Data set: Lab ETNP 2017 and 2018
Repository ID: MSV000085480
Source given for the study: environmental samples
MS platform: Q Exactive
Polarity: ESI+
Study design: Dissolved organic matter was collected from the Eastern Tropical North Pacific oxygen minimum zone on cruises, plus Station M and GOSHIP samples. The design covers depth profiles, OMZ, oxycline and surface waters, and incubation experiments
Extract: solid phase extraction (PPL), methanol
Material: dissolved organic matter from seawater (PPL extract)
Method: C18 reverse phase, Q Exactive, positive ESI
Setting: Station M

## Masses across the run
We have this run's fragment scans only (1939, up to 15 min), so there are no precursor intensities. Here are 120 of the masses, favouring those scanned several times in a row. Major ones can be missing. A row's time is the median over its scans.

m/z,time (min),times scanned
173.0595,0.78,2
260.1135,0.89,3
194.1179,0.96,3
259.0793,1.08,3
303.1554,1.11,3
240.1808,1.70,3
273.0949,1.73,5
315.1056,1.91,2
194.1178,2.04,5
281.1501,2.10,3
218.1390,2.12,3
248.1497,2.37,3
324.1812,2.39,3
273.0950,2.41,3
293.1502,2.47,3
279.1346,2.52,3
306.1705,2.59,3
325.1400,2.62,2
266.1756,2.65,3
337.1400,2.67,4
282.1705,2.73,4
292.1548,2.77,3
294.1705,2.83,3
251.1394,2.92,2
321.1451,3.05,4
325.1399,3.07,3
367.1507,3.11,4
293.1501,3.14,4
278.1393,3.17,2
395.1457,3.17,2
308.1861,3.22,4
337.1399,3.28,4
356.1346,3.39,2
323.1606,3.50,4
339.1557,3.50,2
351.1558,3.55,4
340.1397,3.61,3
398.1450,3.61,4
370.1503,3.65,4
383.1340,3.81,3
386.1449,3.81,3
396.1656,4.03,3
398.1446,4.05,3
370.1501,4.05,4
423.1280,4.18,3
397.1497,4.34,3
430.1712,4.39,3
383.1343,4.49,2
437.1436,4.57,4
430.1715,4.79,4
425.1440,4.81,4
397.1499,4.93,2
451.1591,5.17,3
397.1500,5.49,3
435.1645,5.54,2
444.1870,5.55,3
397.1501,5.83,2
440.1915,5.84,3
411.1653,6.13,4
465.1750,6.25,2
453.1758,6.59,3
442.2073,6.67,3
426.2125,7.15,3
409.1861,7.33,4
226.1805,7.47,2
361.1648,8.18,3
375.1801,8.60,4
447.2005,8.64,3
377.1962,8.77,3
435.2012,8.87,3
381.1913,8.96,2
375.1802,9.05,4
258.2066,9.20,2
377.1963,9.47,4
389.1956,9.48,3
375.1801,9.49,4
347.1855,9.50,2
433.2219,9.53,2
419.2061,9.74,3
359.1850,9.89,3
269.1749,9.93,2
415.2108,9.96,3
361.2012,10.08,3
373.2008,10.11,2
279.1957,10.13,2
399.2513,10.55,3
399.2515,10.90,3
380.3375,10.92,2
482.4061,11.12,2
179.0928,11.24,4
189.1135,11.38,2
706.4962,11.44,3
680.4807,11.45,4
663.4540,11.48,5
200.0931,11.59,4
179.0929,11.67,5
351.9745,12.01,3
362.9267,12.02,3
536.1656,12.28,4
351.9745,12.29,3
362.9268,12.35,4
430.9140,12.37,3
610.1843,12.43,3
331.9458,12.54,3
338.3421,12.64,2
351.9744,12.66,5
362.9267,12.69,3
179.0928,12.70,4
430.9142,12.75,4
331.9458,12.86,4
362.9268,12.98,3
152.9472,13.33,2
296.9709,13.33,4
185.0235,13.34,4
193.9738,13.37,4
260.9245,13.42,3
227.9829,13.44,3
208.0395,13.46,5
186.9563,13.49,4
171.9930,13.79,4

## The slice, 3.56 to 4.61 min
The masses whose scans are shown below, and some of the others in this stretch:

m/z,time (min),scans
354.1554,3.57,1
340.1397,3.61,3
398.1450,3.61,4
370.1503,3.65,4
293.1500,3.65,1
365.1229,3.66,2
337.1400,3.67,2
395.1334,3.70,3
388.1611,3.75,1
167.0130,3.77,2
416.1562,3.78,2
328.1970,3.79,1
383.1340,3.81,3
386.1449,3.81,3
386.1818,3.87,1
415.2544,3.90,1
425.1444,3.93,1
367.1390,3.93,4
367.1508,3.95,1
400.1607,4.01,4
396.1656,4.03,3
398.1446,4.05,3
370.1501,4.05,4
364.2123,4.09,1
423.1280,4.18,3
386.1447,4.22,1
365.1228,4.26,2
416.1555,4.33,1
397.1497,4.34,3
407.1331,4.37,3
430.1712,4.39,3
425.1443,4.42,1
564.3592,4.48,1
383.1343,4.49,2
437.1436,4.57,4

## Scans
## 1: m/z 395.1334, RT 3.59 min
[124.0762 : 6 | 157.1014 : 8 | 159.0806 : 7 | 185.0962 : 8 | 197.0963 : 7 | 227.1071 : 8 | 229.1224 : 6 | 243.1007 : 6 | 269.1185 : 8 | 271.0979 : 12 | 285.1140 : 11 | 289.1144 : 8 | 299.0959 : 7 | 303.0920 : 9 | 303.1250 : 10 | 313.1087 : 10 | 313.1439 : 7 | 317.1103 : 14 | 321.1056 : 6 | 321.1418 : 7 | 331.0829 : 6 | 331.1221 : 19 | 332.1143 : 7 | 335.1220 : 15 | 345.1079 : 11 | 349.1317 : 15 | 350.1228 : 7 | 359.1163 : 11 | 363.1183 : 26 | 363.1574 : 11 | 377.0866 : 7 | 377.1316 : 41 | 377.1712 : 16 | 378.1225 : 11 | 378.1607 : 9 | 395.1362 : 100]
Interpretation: Tentative composition C19H23O9+. A better scan would help confirm this.

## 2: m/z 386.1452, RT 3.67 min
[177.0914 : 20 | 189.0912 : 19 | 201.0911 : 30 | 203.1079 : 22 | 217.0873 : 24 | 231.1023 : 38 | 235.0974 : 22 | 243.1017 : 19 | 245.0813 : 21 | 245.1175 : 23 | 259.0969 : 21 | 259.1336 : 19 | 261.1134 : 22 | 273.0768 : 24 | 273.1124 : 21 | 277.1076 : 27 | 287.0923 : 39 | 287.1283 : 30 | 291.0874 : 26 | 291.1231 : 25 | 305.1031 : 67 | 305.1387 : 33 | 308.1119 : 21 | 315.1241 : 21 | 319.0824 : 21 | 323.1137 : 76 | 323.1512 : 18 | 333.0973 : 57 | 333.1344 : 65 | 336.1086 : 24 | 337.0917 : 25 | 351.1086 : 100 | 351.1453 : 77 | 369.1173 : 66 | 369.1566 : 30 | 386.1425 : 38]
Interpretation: Ion formula C17H24NO9+; adduct and structure open.
Annotated peaks: m/z 177.0914 C11H13O2+; m/z 189.0912 C12H13O2+; m/z 201.0911 C13H13O2+; m/z 203.1079 C13H15O2+; m/z 231.1023 C14H15O3+; m/z 235.0974 C13H15O4+; m/z 243.1017 C15H15O3+; m/z 245.0813 C14H13O4+; m/z 245.1175 C15H17O3+; m/z 259.0969 C15H15O4+; m/z 259.1336 C16H19O3+; m/z 261.1134 C15H17O4+; m/z 273.0768 C15H13O5+; m/z 273.1124 C16H17O4+; m/z 277.1076 C15H17O5+; m/z 287.0923 C16H15O5+; m/z 291.0874 C15H15O6+; m/z 291.1231 C16H19O5+ (loss of CH5NO4); m/z 305.1031 C16H17O6+; m/z 319.0824 C16H15O7+; m/z 323.1137 C16H19O7+ (loss of CH5NO2); m/z 333.0973 C17H17O7+ (loss of 2 H2O + NH3); m/z 336.1086 C16H18NO7+; m/z 337.0917 C16H17O8+; m/z 351.1086 C17H19O8+ (loss of H2O + NH3); m/z 369.1173 C17H21O9+ (loss of NH3); m/z 386.1425 C17H24NO9+ precursor

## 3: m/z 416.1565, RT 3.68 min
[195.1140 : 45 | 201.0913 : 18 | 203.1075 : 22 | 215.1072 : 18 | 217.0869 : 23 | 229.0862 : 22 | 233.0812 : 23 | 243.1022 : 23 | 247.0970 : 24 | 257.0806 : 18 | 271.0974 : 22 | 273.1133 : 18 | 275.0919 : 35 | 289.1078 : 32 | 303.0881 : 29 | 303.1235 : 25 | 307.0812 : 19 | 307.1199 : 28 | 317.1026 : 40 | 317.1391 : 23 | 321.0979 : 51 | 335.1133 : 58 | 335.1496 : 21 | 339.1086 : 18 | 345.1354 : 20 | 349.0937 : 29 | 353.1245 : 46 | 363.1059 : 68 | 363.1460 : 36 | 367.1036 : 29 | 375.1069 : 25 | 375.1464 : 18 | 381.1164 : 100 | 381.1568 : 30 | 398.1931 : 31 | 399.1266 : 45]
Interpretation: Ion C18H26NO10+, likely [M+NH4]+ of C18H22O10; structure open.
Annotated peaks: m/z 201.0913 C13H13O2+; m/z 203.1075 C13H15O2+; m/z 215.1072 C14H15O2+; m/z 217.0869 C13H13O3+; m/z 233.0812 C13H13O4+; m/z 243.1022 C15H15O3+; m/z 247.0970 C14H15O4+; m/z 257.0806 C15H13O4+; m/z 271.0974 C16H15O4+; m/z 273.1133 C16H17O4+; m/z 275.0919 C15H15O5+; m/z 289.1078 C16H17O5+; m/z 303.1235 C17H19O5+; m/z 307.0812 C15H15O7+; m/z 317.1026 C17H17O6+; m/z 321.0979 C16H17O7+; m/z 335.1133 C17H19O7+; m/z 339.1086 C16H19O8+ (loss of C2H7NO2); m/z 353.1245 C17H21O8+ (loss of CH5NO2); m/z 367.1036 C17H19O9+

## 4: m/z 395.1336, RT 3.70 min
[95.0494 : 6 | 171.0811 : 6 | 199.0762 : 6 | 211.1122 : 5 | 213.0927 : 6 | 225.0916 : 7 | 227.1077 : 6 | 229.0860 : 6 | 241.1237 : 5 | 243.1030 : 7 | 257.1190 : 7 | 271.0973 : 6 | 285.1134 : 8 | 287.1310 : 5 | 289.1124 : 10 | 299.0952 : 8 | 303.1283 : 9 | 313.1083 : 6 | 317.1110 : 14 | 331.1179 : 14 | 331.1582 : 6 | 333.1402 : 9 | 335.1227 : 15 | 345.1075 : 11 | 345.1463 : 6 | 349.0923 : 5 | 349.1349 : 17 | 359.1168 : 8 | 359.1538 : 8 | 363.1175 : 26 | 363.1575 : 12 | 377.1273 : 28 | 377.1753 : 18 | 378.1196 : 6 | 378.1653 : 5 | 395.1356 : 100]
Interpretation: Tentative composition C19H23O9+.

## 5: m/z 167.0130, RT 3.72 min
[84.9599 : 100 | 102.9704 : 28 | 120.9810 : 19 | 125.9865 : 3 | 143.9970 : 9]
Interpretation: Likely inorganic or metal-containing ion.

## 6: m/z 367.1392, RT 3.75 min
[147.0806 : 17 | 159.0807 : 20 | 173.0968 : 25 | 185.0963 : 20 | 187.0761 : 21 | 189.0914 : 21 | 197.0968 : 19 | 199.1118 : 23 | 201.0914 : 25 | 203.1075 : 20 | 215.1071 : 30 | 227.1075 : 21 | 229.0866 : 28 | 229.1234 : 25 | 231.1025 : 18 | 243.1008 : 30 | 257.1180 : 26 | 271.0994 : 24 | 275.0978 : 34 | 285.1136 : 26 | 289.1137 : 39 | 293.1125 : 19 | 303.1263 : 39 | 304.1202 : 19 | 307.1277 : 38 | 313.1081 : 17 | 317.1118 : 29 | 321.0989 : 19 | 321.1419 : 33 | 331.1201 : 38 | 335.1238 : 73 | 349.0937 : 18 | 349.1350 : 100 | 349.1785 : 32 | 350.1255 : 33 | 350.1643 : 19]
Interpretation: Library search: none. Formula: undetermined. Neutral losses: 3 H2O to 313.1081, C6H12O6 to 187.0761.

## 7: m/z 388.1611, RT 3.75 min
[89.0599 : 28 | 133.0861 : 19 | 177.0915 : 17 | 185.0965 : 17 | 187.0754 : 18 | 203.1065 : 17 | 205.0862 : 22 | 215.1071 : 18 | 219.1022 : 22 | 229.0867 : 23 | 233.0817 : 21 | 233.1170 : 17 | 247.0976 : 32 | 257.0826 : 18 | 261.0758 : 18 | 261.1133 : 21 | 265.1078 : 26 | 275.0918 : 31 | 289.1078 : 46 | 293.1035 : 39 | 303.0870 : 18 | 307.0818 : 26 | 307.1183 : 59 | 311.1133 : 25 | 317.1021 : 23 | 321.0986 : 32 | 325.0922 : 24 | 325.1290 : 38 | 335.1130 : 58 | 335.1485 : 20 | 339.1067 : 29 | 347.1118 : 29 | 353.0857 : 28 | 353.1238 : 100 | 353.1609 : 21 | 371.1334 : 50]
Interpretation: Ion C17H26NO9+, likely [M+NH4]+ of C17H22O9; structure open. Likely class: Prenol lipids.
Annotated peaks: m/z 89.0599 C4H9O2+; m/z 133.0861 C6H13O3+; m/z 177.0915 C11H13O2+; m/z 185.0965 C13H13O+; m/z 187.0754 C12H11O2+; m/z 203.1065 C13H15O2+; m/z 205.0862 C12H13O3+; m/z 215.1071 C14H15O2+; m/z 219.1022 C13H15O3+; m/z 229.0867 C14H13O3+; m/z 233.1170 C14H17O3+; m/z 247.0976 C14H15O4+; m/z 261.0758 C14H13O5+; m/z 261.1133 C15H17O4+; m/z 265.1078 C14H17O5+; m/z 275.0918 C15H15O5+; m/z 289.1078 C16H17O5+; m/z 303.0870 C16H15O6+; m/z 307.0818 C15H15O7+; m/z 307.1183 C16H19O6+; m/z 311.1133 C15H19O7+ (loss of C2H7NO2); m/z 317.1021 C17H17O6+; m/z 325.0922 C15H17O8+; m/z 325.1290 C16H21O7+ (loss of CH5NO2); m/z 335.1130 C17H19O7+ (loss of 2 H2O + NH3); m/z 353.1238 C17H21O8+ (loss of H2O + NH3); m/z 371.1334 C17H23O9+ (loss of NH3)

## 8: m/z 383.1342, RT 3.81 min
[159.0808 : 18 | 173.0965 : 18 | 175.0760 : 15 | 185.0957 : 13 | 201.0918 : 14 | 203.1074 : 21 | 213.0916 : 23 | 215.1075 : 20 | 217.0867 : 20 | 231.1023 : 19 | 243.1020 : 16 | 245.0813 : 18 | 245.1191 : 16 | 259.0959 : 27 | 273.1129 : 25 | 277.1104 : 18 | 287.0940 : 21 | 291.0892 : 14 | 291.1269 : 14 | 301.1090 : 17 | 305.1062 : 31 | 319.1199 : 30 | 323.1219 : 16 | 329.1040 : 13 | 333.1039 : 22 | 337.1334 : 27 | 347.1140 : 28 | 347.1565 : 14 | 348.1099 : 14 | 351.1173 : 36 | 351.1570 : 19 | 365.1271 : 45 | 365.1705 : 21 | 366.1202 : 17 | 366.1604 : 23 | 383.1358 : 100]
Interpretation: Ion C18H23O9+, likely [M+H]+ of C18H22O9; structure open.

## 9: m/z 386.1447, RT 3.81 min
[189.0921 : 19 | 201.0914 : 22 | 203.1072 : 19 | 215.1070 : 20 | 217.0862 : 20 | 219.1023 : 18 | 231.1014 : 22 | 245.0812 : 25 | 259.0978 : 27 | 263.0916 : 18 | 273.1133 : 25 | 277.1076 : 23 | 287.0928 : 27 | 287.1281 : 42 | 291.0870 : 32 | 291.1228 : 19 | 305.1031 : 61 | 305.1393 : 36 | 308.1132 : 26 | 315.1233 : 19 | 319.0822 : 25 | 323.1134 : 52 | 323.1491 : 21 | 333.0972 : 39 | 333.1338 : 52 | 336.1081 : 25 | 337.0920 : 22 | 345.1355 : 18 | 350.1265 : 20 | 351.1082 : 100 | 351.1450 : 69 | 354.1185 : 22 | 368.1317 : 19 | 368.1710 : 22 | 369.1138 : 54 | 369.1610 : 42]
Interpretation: Ion formula C17H24NO9+; adduct and structure open.
Annotated peaks: m/z 189.0921 C12H13O2+; m/z 201.0914 C13H13O2+; m/z 203.1072 C13H15O2+; m/z 215.1070 C14H15O2+; m/z 217.0862 C13H13O3+; m/z 219.1023 C13H15O3+; m/z 231.1014 C14H15O3+; m/z 245.0812 C14H13O4+; m/z 259.0978 C15H15O4+; m/z 263.0916 C14H15O5+; m/z 273.1133 C16H17O4+; m/z 277.1076 C15H17O5+; m/z 291.0870 C15H15O6+; m/z 291.1228 C16H19O5+ (loss of CH5NO4); m/z 305.1031 C16H17O6+; m/z 308.1132 C15H18NO6+ (loss of C2H6O3); m/z 319.0822 C16H15O7+; m/z 323.1134 C16H19O7+ (loss of CH5NO2); m/z 333.0972 C17H17O7+ (loss of 2 H2O + NH3); m/z 336.1081 C16H18NO7+; m/z 337.0920 C16H17O8+; m/z 351.1082 C17H19O8+ (loss of H2O + NH3); m/z 354.1185 C16H20NO8+ (loss of CH4O)

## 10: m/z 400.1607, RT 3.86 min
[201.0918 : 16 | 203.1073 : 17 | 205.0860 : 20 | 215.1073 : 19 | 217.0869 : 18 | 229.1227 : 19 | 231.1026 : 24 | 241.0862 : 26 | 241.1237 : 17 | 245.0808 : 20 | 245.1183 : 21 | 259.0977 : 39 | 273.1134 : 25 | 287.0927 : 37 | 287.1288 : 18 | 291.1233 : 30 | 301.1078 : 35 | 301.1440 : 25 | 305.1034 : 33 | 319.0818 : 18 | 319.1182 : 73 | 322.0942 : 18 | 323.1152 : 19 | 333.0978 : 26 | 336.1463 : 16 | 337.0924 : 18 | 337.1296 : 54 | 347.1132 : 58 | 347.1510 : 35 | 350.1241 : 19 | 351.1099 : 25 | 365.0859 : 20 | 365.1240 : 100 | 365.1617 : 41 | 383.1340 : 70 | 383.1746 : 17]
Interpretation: Ion C18H26NO9+, likely [M+NH4]+ of C18H22O9; structure open.
Annotated peaks: m/z 201.0918 C13H13O2+; m/z 203.1073 C13H15O2+; m/z 205.0860 C12H13O3+; m/z 215.1073 C14H15O2+; m/z 217.0869 C13H13O3+; m/z 229.1227 C15H17O2+; m/z 231.1026 C14H15O3+; m/z 241.0862 C15H13O3+; m/z 245.1183 C15H17O3+; m/z 259.0977 C15H15O4+; m/z 273.1134 C16H17O4+; m/z 287.0927 C16H15O5+; m/z 287.1288 C17H19O4+; m/z 291.1233 C16H19O5+; m/z 301.1078 C17H17O5+; m/z 305.1034 C16H17O6+; m/z 319.0818 C16H15O7+; m/z 319.1182 C17H19O6+; m/z 333.0978 C17H17O7+; m/z 337.0924 C16H17O8+; m/z 337.1296 C17H21O7+ (loss of CH5NO2); m/z 347.1132 C18H19O7+ (loss of 2 H2O + NH3); m/z 350.1241 C17H20NO7+; m/z 365.1240 C18H21O8+ (loss of H2O + NH3); m/z 383.1340 C18H23O9+ (loss of NH3)

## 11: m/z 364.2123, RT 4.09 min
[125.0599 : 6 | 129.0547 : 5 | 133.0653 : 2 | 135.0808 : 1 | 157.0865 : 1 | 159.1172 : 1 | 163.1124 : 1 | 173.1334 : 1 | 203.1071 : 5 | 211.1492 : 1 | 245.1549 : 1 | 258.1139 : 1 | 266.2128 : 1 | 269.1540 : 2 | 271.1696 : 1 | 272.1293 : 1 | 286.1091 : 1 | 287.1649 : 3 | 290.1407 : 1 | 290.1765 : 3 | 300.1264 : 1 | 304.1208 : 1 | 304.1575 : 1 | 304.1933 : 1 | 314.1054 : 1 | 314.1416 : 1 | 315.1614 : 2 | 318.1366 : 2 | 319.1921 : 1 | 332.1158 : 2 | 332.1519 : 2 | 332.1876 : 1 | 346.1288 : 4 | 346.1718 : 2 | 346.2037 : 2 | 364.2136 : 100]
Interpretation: Ion formula C20H30NO5+; adduct and structure open.
Annotated peaks: m/z 125.0599 C7H9O2+; m/z 129.0547 C6H9O3+; m/z 133.0653 C9H9O+; m/z 135.0808 C9H11O+; m/z 157.0865 C8H13O3+; m/z 159.1172 C12H15+; m/z 163.1124 C11H15O+; m/z 173.1334 C13H17+; m/z 203.1071 C13H15O2+; m/z 211.1492 C16H19+; m/z 245.1549 C16H21O2+; m/z 266.2128 C16H28NO2+ (loss of C4H2O3); m/z 269.1540 C18H21O2+; m/z 271.1696 C18H23O2+ (loss of C2H7NO3); m/z 287.1649 C18H23O3+ (loss of C2H7NO2); m/z 290.1765 C17H24NO3+ (loss of C3H6O2); m/z 364.2136 C20H30NO5+ precursor

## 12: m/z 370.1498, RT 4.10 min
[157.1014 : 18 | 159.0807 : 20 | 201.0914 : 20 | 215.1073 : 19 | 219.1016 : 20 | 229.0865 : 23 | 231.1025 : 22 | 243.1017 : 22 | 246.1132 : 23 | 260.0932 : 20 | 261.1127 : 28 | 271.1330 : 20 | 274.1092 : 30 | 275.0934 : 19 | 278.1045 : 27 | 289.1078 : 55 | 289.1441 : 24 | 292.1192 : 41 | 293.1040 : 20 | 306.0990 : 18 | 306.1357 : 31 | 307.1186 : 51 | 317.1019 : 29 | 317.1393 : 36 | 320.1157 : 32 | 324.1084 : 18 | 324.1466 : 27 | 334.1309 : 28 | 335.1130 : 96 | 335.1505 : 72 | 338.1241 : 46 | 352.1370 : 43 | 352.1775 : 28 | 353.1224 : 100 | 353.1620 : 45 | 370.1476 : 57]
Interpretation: Ion formula C17H24NO8+; adduct and structure open.
Annotated peaks: m/z 157.1014 C12H13+; m/z 159.0807 C11H11O+; m/z 201.0914 C13H13O2+; m/z 215.1073 C14H15O2+; m/z 219.1016 C13H15O3+; m/z 229.0865 C14H13O3+; m/z 231.1025 C14H15O3+; m/z 243.1017 C15H15O3+; m/z 246.1132 C14H16NO3+; m/z 261.1127 C15H17O4+; m/z 289.1078 C16H17O5+; m/z 292.1192 C15H18NO5+ (loss of C2H6O3); m/z 307.1186 C16H19O6+ (loss of CH5NO2); m/z 317.1019 C17H17O6+ (loss of 2 H2O + NH3); m/z 324.1084 C15H18NO7+ (loss of C2H6O); m/z 335.1130 C17H19O7+ (loss of H2O + NH3); m/z 338.1241 C16H20NO7+ (loss of CH4O); m/z 353.1224 C17H21O8+ (loss of NH3); m/z 370.1476 C17H24NO8+ precursor

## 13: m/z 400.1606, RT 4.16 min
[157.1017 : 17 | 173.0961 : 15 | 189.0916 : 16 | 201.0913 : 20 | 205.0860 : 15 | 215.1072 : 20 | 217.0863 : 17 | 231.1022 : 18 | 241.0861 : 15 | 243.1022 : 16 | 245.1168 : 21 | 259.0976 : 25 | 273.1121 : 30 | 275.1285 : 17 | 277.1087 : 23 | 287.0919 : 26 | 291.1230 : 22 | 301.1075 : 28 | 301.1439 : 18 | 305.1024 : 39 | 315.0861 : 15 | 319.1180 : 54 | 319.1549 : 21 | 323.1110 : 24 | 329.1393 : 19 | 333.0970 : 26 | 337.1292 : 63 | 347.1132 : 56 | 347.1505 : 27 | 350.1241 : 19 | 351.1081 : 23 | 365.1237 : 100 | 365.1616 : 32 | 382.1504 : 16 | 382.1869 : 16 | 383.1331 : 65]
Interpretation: Ion formula C18H26NO9+; adduct and structure open.
Annotated peaks: m/z 157.1017 C12H13+; m/z 173.0961 C12H13O+; m/z 189.0916 C12H13O2+; m/z 201.0913 C13H13O2+; m/z 205.0860 C12H13O3+; m/z 215.1072 C14H15O2+; m/z 217.0863 C13H13O3+; m/z 231.1022 C14H15O3+; m/z 241.0861 C15H13O3+; m/z 243.1022 C15H15O3+; m/z 245.1168 C15H17O3+; m/z 259.0976 C15H15O4+; m/z 273.1121 C16H17O4+; m/z 275.1285 C16H19O4+; m/z 287.0919 C16H15O5+; m/z 291.1230 C16H19O5+; m/z 301.1075 C17H17O5+; m/z 305.1024 C16H17O6+; m/z 315.0861 C17H15O6+; m/z 319.1180 C17H19O6+; m/z 333.0970 C17H17O7+; m/z 337.1292 C17H21O7+ (loss of CH5NO2); m/z 347.1132 C18H19O7+ (loss of 2 H2O + NH3); m/z 350.1241 C17H20NO7+; m/z 351.1081 C17H19O8+; m/z 365.1237 C18H21O8+ (loss of H2O + NH3); m/z 382.1504 C18H24NO8+ (loss of H2O); m/z 383.1331 C18H23O9+ (loss of NH3)

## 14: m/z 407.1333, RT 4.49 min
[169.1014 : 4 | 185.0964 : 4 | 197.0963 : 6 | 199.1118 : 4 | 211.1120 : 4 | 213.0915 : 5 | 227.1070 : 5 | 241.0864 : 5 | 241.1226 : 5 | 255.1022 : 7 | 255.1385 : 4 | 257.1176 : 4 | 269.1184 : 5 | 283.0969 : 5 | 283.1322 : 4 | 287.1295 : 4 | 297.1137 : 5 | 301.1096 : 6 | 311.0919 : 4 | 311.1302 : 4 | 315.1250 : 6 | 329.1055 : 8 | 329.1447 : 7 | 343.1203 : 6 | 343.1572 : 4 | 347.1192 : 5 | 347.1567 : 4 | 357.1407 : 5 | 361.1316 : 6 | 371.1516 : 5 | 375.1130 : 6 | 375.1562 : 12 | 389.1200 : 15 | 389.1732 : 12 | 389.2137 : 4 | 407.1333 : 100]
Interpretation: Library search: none. Formula: undetermined. Fragments with one fitting formula: 169.1014 C13H13+.

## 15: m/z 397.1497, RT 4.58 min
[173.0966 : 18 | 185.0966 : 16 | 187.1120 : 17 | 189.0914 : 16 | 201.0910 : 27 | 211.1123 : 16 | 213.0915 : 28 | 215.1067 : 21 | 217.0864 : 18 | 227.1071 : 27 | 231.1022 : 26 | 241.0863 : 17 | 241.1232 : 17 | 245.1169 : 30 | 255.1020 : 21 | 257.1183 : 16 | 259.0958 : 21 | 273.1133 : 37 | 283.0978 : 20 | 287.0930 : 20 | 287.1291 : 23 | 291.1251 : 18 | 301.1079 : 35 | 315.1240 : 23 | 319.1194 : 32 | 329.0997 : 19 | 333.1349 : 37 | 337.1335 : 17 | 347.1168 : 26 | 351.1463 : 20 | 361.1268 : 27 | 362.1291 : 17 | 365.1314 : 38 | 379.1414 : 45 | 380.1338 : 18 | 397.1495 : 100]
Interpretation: Ion C19H25O9+, likely [M+H]+ of C19H24O9; structure open.
Annotated peaks: m/z 173.0966 C12H13O+; m/z 185.0966 C13H13O+; m/z 187.1120 C13H15O+; m/z 189.0914 C12H13O2+; m/z 201.0910 C13H13O2+; m/z 211.1123 C15H15O+; m/z 213.0915 C14H13O2+; m/z 215.1067 C14H15O2+; m/z 217.0864 C13H13O3+; m/z 227.1071 C15H15O2+; m/z 231.1022 C14H15O3+; m/z 241.1232 C16H17O2+; m/z 245.1169 C15H17O3+; m/z 255.1020 C16H15O3+; m/z 257.1183 C16H17O3+; m/z 259.0958 C15H15O4+; m/z 273.1133 C16H17O4+; m/z 283.0978 C17H15O4+; m/z 287.1291 C17H19O4+; m/z 301.1079 C17H17O5+; m/z 315.1240 C18H19O5+; m/z 397.1495 C19H25O9+ precursor

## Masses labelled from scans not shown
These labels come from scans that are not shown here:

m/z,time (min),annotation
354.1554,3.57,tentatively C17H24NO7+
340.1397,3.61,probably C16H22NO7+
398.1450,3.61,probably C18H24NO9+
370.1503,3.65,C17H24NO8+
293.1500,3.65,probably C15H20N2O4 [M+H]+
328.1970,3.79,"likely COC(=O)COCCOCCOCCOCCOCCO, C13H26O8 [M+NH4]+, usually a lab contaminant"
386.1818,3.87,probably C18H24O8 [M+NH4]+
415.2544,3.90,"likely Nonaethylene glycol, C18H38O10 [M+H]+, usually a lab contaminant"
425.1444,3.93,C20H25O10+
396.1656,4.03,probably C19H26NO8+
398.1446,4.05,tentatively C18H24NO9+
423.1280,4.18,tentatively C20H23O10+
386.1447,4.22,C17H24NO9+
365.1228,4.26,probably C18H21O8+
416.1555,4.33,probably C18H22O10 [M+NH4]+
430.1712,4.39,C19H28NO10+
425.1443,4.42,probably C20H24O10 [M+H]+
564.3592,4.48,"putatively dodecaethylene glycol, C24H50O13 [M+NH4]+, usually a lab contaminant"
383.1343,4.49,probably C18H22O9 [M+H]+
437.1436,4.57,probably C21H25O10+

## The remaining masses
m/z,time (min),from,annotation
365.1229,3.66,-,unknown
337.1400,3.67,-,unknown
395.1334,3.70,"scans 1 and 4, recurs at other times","tentatively C19H23O9+ (perhaps background, or a peak's tail)"
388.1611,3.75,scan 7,probably C17H22O9 [M+NH4]+
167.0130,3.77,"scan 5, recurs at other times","probably an inorganic or metal-containing ion (perhaps background, or a peak's tail)"
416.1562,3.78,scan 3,probably C18H22O10 [M+NH4]+
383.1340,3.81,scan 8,probably C18H22O9 [M+H]+
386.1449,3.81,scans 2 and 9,C17H24NO9+
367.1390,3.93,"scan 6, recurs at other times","unknown (perhaps background, or a peak's tail)"
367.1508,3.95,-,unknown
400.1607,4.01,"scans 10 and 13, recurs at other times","probably C18H22O9 [M+NH4]+ (perhaps background, or a peak's tail)"
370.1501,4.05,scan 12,C17H24NO8+
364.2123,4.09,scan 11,C20H30NO5+
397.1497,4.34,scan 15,probably C19H24O9 [M+H]+
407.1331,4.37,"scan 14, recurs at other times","unknown (perhaps background, or a peak's tail)"